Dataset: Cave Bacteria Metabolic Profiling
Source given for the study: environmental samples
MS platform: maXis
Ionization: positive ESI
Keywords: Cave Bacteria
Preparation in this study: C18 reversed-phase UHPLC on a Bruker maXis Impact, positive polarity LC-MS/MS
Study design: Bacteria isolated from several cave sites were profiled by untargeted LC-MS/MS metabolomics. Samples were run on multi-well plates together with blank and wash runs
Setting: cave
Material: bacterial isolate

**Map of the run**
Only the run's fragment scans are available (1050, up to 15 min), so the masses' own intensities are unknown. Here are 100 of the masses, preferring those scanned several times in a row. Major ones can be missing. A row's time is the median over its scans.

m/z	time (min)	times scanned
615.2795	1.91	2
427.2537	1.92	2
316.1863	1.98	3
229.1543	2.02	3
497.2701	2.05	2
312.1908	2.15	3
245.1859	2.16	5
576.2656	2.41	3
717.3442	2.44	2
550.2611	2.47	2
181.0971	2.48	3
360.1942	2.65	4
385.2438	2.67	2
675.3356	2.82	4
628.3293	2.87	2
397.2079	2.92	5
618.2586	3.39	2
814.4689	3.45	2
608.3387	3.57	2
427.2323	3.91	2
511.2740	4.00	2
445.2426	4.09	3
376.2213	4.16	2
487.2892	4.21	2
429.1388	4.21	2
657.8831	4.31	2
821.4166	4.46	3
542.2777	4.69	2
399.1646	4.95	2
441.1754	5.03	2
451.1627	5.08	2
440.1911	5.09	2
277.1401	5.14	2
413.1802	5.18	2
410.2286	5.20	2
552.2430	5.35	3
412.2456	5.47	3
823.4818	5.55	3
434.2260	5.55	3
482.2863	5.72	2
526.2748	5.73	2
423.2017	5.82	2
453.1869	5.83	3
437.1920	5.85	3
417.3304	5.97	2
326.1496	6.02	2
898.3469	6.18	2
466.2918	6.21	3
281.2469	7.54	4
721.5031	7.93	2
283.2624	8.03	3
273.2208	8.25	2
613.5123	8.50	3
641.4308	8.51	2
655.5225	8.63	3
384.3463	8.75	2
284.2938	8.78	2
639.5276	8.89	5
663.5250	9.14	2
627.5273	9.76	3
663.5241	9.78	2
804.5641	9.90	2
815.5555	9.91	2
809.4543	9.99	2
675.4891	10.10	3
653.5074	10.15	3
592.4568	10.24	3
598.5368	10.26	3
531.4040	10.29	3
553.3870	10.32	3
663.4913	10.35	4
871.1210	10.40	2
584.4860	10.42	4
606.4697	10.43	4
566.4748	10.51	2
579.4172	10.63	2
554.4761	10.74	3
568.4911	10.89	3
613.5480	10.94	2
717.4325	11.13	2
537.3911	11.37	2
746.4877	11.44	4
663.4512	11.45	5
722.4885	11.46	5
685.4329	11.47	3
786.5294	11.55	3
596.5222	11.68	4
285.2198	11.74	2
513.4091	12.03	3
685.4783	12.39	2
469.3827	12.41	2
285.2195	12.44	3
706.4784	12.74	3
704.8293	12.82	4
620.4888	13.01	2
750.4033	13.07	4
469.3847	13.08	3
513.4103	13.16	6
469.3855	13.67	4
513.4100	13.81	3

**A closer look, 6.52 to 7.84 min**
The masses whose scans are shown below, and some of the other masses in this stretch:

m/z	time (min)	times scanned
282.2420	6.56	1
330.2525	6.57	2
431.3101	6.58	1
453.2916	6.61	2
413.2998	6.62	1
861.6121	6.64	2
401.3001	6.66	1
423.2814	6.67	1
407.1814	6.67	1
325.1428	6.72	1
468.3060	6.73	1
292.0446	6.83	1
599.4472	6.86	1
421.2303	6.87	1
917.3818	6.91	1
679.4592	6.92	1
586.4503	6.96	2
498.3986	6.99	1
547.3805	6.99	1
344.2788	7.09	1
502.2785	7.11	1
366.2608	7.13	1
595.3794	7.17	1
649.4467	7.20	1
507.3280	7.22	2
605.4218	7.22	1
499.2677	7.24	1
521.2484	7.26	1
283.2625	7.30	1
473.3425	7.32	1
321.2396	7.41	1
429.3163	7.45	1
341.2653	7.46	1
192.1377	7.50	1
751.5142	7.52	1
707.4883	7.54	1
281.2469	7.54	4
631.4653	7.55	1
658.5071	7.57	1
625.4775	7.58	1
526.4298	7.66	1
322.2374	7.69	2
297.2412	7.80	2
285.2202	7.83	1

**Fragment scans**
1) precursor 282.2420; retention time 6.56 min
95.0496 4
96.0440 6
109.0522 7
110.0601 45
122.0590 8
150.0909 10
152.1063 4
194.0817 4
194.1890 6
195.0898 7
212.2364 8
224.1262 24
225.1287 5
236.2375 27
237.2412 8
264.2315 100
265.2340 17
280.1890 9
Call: Ion formula C17H32NO2+; adduct and structure open. (p = 0.99).
Peaks:
- 95.0496 C6H7O+
- 96.0440 C5H6NO+
- 110.0601 C6H8NO+
- 122.0590 C7H8NO+
- 150.0909 C9H12NO+
- 152.1063 C9H14NO+
- 194.1890 C13H24N+ loss of C4H8O2
- 212.2364 C14H30N+ loss of C3H2O2
- 236.2375 C16H30N+ loss of CH2O2
- 264.2315 C17H30NO+ loss of H2O

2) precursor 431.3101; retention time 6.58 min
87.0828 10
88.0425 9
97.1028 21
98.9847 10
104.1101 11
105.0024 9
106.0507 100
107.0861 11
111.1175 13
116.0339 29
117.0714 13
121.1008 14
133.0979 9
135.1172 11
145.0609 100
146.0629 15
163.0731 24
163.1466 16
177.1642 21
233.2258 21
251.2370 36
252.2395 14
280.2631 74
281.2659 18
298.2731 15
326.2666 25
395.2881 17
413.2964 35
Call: [M+H]+ of C22H42N2O6; a weak lead is N-3-hydroxy-13-methyl-hexadecanoyl glycyl-serine, CC(C)CCCCCCCCCCCC(O)CC(=O)NCC(=O)NC(CO)C(=O)O or something close to it. (p = 0.62). Class: Carboxylic acids and derivatives.
Peaks:
- 97.1028 C7H13+
- 106.0507 C3H8NO3+
- 107.0861 C8H11+
- 111.1175 C8H15+
- 116.0339 C4H6NO3+
- 117.0714 C9H9+
- 121.1008 C9H13+
- 133.0979 C5H13N2O2+
- 135.1172 C10H15+
- 145.0609 C5H9N2O3+
- 163.0731 C5H11N2O4+
- 163.1466 C12H19+
- 177.1642 C13H21+
- 233.2258 C17H29+
- 251.2370 C17H31O+
- 280.2631 C18H34NO+
- 298.2731 C18H36NO2+
- 326.2666 C19H36NO3+
- 395.2881 C22H39N2O4+ loss of 2 H2O
- 413.2964 C22H41N2O5+ loss of H2O

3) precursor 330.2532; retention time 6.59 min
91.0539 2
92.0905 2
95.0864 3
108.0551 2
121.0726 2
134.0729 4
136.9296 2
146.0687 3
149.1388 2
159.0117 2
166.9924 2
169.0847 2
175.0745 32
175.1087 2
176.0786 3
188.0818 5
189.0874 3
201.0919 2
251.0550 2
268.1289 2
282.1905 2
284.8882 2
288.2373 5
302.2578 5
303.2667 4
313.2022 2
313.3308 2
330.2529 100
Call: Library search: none. Ranked ion formulas (unconfirmed): C20H32N3O+ 0.19. Losses from the precursor: CO to 302.2578. By mass alone: 95.0864 C7H11+.

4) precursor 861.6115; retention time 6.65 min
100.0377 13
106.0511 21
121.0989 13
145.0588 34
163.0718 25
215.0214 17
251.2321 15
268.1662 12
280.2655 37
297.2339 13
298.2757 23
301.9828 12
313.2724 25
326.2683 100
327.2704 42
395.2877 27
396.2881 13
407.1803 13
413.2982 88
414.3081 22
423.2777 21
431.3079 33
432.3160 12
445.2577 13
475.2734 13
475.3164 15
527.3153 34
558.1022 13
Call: Appears at about the same time as scan 2, and together they fit one molecule, C22H42N2O6, as [M+H]+ there and [2M+H]+ here. That would make the ion C44H85N4O12+.
Peaks:
- 106.0511 C3H8NO3+
- 121.0989 C4H13N2O2+
- 163.0718 C5H11N2O4+
- 268.1662 C13H22N3O3+
- 280.2655 C18H34NO+
- 297.2339 C20H29N2+
- 298.2757 C18H36NO2+
- 313.2724 C19H37O3+
- 326.2683 C19H36NO3+
- 475.3164 C22H43N4O7+
- 527.3153 C23H47N2O11+

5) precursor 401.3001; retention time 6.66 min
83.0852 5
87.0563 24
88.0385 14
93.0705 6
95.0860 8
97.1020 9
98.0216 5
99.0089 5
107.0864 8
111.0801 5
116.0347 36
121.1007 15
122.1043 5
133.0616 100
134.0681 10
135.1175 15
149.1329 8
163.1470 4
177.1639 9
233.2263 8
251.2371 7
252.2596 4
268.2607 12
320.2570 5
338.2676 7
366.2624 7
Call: Likely formula C21H40N2O5 ([M+H]+, ion C21H41N2O5+). (p = 0.99). Class: Carboxylic acids and derivatives.
Peaks:
- 83.0852 C6H11+
- 87.0563 C3H7N2O+
- 88.0385 C3H6NO2+
- 93.0705 C7H9+
- 95.0860 C7H11+
- 97.1020 C7H13+
- 99.0089 C4H3O3+
- 107.0864 C8H11+
- 111.0801 C7H11O+
- 116.0347 C4H6NO3+
- 121.1007 C9H13+
- 133.0616 C4H9N2O3+
- 135.1175 C10H15+
- 149.1329 C11H17+
- 163.1470 C12H19+
- 177.1639 C13H21+
- 233.2263 C17H29+
- 251.2371 C17H31O+
- 268.2607 C17H34NO+
- 320.2570 C20H34NO2+
- 338.2676 C20H36NO3+ loss of CH5NO2
- 366.2624 C21H36NO4+ loss of H2O + NH3
Ranked candidates for C21H40N2O5 [M+H]+:
- 0.11 CCCCCCCCCCCCCCC(O)CC(=O)NC(CC(N)=O)C(=O)O (in silico)
- 0.07 CCCCCCCC(O)CCCCCCCCC(=O)NC(CC(N)=O)C(=O)O (in silico)
- 0.82 other

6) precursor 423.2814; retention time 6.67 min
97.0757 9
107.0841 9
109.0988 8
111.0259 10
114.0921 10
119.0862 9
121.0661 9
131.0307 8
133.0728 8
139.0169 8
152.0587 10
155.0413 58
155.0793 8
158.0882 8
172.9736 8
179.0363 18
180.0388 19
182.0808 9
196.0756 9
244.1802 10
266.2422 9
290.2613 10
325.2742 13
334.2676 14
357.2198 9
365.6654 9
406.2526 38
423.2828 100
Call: Appears at about the same time as scan 5, and together they fit one molecule, C21H40N2O5, as [M+H]+ there and [M+Na]+ here. The ion is then C21H40N2NaO5+.
Peaks:
- 97.0757 C5H9N2+
- 114.0921 C6H12NO+
- 119.0862 C9H11+
- 121.0661 C8H9O+
- 131.0307 C3H8NaO4+
- 133.0728 C6H10N2Na+
- 155.0413 C4H8N2NaO3+
- 155.0793 C5H12N2NaO2+
- 406.2526 C21H37NNaO5+ loss of NH3
- 423.2828 C21H40N2NaO5+ (precursor)
Ranked candidates for C21H40N2O5 [M+Na]+:
- 0.13 CCCCCCCCCCCCCCC(O)CC(=O)NC(CC(N)=O)C(=O)O (in silico)
- 0.87 other

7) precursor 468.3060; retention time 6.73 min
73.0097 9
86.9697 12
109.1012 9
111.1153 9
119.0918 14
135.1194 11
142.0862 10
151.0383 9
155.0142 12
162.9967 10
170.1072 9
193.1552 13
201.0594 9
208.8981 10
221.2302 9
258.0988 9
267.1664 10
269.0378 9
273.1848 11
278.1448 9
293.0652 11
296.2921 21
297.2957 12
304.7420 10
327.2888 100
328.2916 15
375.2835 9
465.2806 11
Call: Fragments are those of a lysophosphatidylethanolamine. Mass fits LPE 17:0, C22H46NO7P, as [M+H]+. The spectrum gives chain length, not branching or attachment site.
Peaks:
- 109.1012 C8H13+
- 111.1153 C8H15+
- 142.0862 C7H12NO2+
- 151.0383 C8H7O3+
- 296.2921 C19H38NO+
- 327.2888 C20H39O3+

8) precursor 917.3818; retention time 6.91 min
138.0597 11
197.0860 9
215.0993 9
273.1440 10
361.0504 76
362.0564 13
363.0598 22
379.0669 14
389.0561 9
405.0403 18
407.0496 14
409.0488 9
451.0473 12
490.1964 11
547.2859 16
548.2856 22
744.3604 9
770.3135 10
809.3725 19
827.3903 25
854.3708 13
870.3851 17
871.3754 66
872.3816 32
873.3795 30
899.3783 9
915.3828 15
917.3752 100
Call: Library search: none. Formula: undetermined. Losses from the precursor: H2O to 899.3783, CH2O2 to 871.3754.

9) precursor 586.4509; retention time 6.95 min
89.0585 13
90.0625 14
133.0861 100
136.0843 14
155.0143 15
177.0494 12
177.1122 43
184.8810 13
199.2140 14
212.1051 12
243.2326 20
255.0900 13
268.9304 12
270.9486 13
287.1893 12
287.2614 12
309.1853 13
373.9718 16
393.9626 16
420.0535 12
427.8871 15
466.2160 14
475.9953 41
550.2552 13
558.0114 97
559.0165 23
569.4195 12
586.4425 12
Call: Best ion formula, uncertain: C29H64NO10+. A better scan would help confirm this. Some main peaks are unassigned, so the spectrum may be mixed.

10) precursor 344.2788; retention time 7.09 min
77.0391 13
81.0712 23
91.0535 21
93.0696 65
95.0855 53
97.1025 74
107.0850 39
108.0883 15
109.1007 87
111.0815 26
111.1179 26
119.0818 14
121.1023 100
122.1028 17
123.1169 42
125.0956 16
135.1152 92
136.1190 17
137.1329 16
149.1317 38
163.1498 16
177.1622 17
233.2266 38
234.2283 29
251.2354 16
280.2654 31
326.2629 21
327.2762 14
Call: Ion formula C19H38NO4+; adduct and structure open. (p = 1.00). Class: Carboxylic acids and derivatives.
Peaks:
- 77.0391 C6H5+
- 81.0712 C6H9+
- 91.0535 C7H7+
- 93.0696 C7H9+
- 95.0855 C7H11+
- 97.1025 C7H13+
- 107.0850 C8H11+
- 109.1007 C8H13+
- 111.0815 C7H11O+
- 111.1179 C8H15+
- 121.1023 C9H13+
- 123.1169 C9H15+
- 125.0956 C8H13O+
- 135.1152 C10H15+
- 137.1329 C10H17+
- 149.1317 C11H17+
- 163.1498 C12H19+
- 177.1622 C13H21+
- 233.2266 C17H29+
- 251.2354 C17H31O+ loss of C2H7NO3
- 280.2654 C18H34NO+ loss of CH2O2 + H2O

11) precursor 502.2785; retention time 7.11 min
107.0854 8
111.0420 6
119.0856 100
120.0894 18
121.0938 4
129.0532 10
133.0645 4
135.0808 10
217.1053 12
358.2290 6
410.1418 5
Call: Ion C28H40NO7+; neutral C28H36O7, RDBE 11; structure open.
Peaks:
- 107.0854 C8H11+
- 119.0856 C9H11+
- 129.0532 C6H9O3+
- 133.0645 C9H9O+
- 135.0808 C9H11O+
- 217.1053 C10H17O5+

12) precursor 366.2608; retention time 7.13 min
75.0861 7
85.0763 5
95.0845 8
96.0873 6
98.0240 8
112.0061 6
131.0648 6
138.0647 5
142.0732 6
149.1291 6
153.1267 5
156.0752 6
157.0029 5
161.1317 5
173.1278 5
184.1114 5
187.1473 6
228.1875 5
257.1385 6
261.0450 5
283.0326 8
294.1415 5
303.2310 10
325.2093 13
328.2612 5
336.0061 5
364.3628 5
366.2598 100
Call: Ion formula C19H37NNaO4+; adduct and structure open. Another ion of the same compound would help confirm this.

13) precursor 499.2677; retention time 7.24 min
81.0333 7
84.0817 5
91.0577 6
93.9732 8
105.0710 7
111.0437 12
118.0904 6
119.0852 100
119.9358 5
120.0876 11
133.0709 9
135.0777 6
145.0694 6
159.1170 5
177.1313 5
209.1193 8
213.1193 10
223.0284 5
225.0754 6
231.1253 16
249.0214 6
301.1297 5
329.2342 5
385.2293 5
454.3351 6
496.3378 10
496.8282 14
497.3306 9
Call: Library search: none. Formula: undetermined. By mass alone: 84.0817 C5H10N+.

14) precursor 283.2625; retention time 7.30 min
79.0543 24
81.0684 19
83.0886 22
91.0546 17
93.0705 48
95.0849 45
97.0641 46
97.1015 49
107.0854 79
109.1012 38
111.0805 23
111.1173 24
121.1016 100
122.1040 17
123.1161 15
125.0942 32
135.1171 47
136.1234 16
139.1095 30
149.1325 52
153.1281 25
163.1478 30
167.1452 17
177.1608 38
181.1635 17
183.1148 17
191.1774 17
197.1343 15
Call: Ion formula C18H35O2+; adduct and structure open. (p = 1.00).
Peaks:
- 79.0543 C6H7+
- 81.0684 C6H9+
- 91.0546 C7H7+
- 93.0705 C7H9+
- 95.0849 C7H11+
- 97.0641 C6H9O+
- 97.1015 C7H13+
- 107.0854 C8H11+
- 109.1012 C8H13+
- 111.0805 C7H11O+
- 111.1173 C8H15+
- 121.1016 C9H13+
- 123.1161 C9H15+
- 135.1171 C10H15+
- 149.1325 C11H17+
- 153.1281 C10H17O+
- 167.1452 C11H19O+

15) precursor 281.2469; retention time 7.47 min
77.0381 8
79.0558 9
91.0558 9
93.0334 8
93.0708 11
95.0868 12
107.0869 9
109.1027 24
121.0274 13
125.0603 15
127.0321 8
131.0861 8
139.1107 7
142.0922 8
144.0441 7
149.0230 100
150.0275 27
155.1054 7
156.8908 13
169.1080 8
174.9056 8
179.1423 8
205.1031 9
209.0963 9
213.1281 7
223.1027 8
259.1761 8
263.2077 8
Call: Best ion formula, uncertain: C18H33O2+. A better scan would help confirm this. Some main peaks are unassigned, so the spectrum may be mixed.

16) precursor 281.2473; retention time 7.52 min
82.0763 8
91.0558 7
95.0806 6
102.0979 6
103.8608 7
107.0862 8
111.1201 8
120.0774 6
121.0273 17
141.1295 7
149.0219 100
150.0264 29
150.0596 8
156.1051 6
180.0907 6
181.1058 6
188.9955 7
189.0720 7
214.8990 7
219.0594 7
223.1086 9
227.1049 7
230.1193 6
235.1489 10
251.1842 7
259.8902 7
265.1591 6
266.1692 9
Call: Best ion formula, uncertain: C18H33O2+. A better scan would help confirm this. Some main peaks are unassigned, so the spectrum may be mixed.

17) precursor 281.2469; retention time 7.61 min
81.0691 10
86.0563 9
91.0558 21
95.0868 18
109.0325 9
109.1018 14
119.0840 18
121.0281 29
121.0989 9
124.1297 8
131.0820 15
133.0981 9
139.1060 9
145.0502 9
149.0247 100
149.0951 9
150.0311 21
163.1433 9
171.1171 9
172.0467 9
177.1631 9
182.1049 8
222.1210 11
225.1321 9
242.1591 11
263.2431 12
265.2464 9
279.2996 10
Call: Best ion formula, uncertain: C18H33O2+. A better scan would help confirm this. Some main peaks are unassigned, so the spectrum may be mixed.

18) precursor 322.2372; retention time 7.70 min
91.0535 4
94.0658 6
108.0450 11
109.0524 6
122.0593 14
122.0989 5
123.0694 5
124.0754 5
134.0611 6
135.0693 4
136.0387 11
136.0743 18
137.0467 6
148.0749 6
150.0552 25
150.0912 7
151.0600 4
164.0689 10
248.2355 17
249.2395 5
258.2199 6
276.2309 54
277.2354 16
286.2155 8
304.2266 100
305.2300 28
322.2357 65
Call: Likely formula C19H31NO3 ([M+H]+, ion C19H32NO3+). (p = 0.97).
Peaks:
- 91.0535 C7H7+
- 94.0658 C6H8N+
- 108.0450 C6H6NO+
- 122.0593 C7H8NO+
- 124.0754 C7H10NO+
- 134.0611 C8H8NO+
- 136.0387 C7H6NO2+
- 136.0743 C8H10NO+
- 148.0749 C9H10NO+
- 150.0552 C8H8NO2+
- 150.0912 C9H12NO+
- 164.0689 C9H10NO2+
- 248.2355 C17H30N+ loss of C2H2O3
- 258.2199 C18H28N+ loss of CH2O2 + H2O
- 276.2309 C18H30NO+ loss of CH2O2
- 286.2155 C19H28NO+ loss of 2 H2O
- 304.2266 C19H30NO2+ loss of H2O
- 322.2357 C19H32NO3+ (precursor)

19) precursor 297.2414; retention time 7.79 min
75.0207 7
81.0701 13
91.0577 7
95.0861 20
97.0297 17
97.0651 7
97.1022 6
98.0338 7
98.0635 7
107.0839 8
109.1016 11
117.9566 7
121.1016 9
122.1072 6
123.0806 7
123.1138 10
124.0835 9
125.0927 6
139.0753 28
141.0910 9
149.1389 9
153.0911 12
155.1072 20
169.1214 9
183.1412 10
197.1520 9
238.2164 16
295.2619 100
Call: Best ion formula, uncertain: C18H33O3+. (p = 0.69).
Peaks:
- 81.0701 C6H9+
- 95.0861 C7H11+
- 97.0297 C5H5O2+
- 97.0651 C6H9O+
- 97.1022 C7H13+
- 107.0839 C8H11+
- 109.1016 C8H13+
- 121.1016 C9H13+
- 123.0806 C8H11O+
- 139.0753 C8H11O2+
- 141.0910 C8H13O2+
- 153.0911 C9H13O2+
- 155.1072 C9H15O2+
- 169.1214 C10H17O2+
- 197.1520 C12H21O2+

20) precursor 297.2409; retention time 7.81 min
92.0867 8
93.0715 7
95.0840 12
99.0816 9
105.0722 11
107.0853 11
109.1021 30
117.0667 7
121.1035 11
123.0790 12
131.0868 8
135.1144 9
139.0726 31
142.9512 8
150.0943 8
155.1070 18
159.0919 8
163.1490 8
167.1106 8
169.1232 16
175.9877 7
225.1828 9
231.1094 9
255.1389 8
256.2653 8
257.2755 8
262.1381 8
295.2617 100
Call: Best ion formula, uncertain: C18H33O3+. Another ion of the same compound would help confirm this. Some main peaks are unassigned, so the spectrum may be mixed.

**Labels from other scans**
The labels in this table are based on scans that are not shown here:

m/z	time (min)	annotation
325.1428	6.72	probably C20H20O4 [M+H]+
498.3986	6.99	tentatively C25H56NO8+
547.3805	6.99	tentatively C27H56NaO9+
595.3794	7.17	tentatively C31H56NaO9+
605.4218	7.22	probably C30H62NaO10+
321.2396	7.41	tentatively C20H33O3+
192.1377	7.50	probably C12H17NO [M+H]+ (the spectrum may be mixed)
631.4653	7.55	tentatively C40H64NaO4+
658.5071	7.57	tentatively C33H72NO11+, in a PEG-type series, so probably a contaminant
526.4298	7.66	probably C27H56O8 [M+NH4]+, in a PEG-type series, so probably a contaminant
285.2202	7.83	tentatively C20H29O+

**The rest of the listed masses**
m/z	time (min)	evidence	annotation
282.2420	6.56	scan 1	C17H32NO2+
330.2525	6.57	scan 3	not assigned
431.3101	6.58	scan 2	tentatively N-3-hydroxy-13-methyl-hexadecanoyl glycyl-serine or an isomer, C22H42N2O6 [M+H]+
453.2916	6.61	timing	probably [M+Na]+ of the molecule that gives 431.3101 (C22H42N2O6)
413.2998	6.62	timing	probably [M+H-H2O]+ of the molecule that gives 431.3101 (C22H42N2O6)
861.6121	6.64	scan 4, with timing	probably [2M+H]+ of the molecule that gives 431.3101 (C22H42N2O6)
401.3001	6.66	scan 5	probably C21H40N2O5 [M+H]+
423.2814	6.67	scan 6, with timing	probably [M+Na]+ of the molecule that gives 401.3001 (C21H40N2O5)
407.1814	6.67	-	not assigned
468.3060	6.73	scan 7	LPE 17:0, C22H46NO7P [M+H]+
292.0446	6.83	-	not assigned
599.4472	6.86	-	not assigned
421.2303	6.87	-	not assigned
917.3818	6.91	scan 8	not assigned
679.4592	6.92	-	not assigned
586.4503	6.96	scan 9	tentatively C29H64NO10+ (the spectrum may be mixed)
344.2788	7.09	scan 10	C19H38NO4+
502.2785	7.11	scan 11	C28H40NO7+
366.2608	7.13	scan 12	probably C19H37NNaO4+
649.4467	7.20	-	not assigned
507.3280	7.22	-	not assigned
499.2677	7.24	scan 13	not assigned
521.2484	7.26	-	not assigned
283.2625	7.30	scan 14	C18H35O2+
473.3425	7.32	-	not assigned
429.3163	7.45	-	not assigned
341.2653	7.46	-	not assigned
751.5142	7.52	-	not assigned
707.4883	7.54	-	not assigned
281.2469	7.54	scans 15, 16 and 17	tentatively C18H33O2+ (the spectrum may be mixed)
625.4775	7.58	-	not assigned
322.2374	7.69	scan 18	probably C19H31NO3 [M+H]+
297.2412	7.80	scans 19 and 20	tentatively C18H33O3+

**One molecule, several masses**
- At 6.58 min, 4 masses probably come from one molecule, tentatively N-3-hydroxy-13-methyl-hexadecanoyl glycyl-serine or an isomer (C22H42N2O6): 431.3101 [M+H]+, 453.2916 [M+Na]+, 413.2998 [M+H-H2O]+ and 861.6121 [2M+H]+.
- At 6.66 min, 2 masses probably come from one molecule, C21H40N2O5: 401.3001 [M+H]+ and 423.2814 [M+Na]+.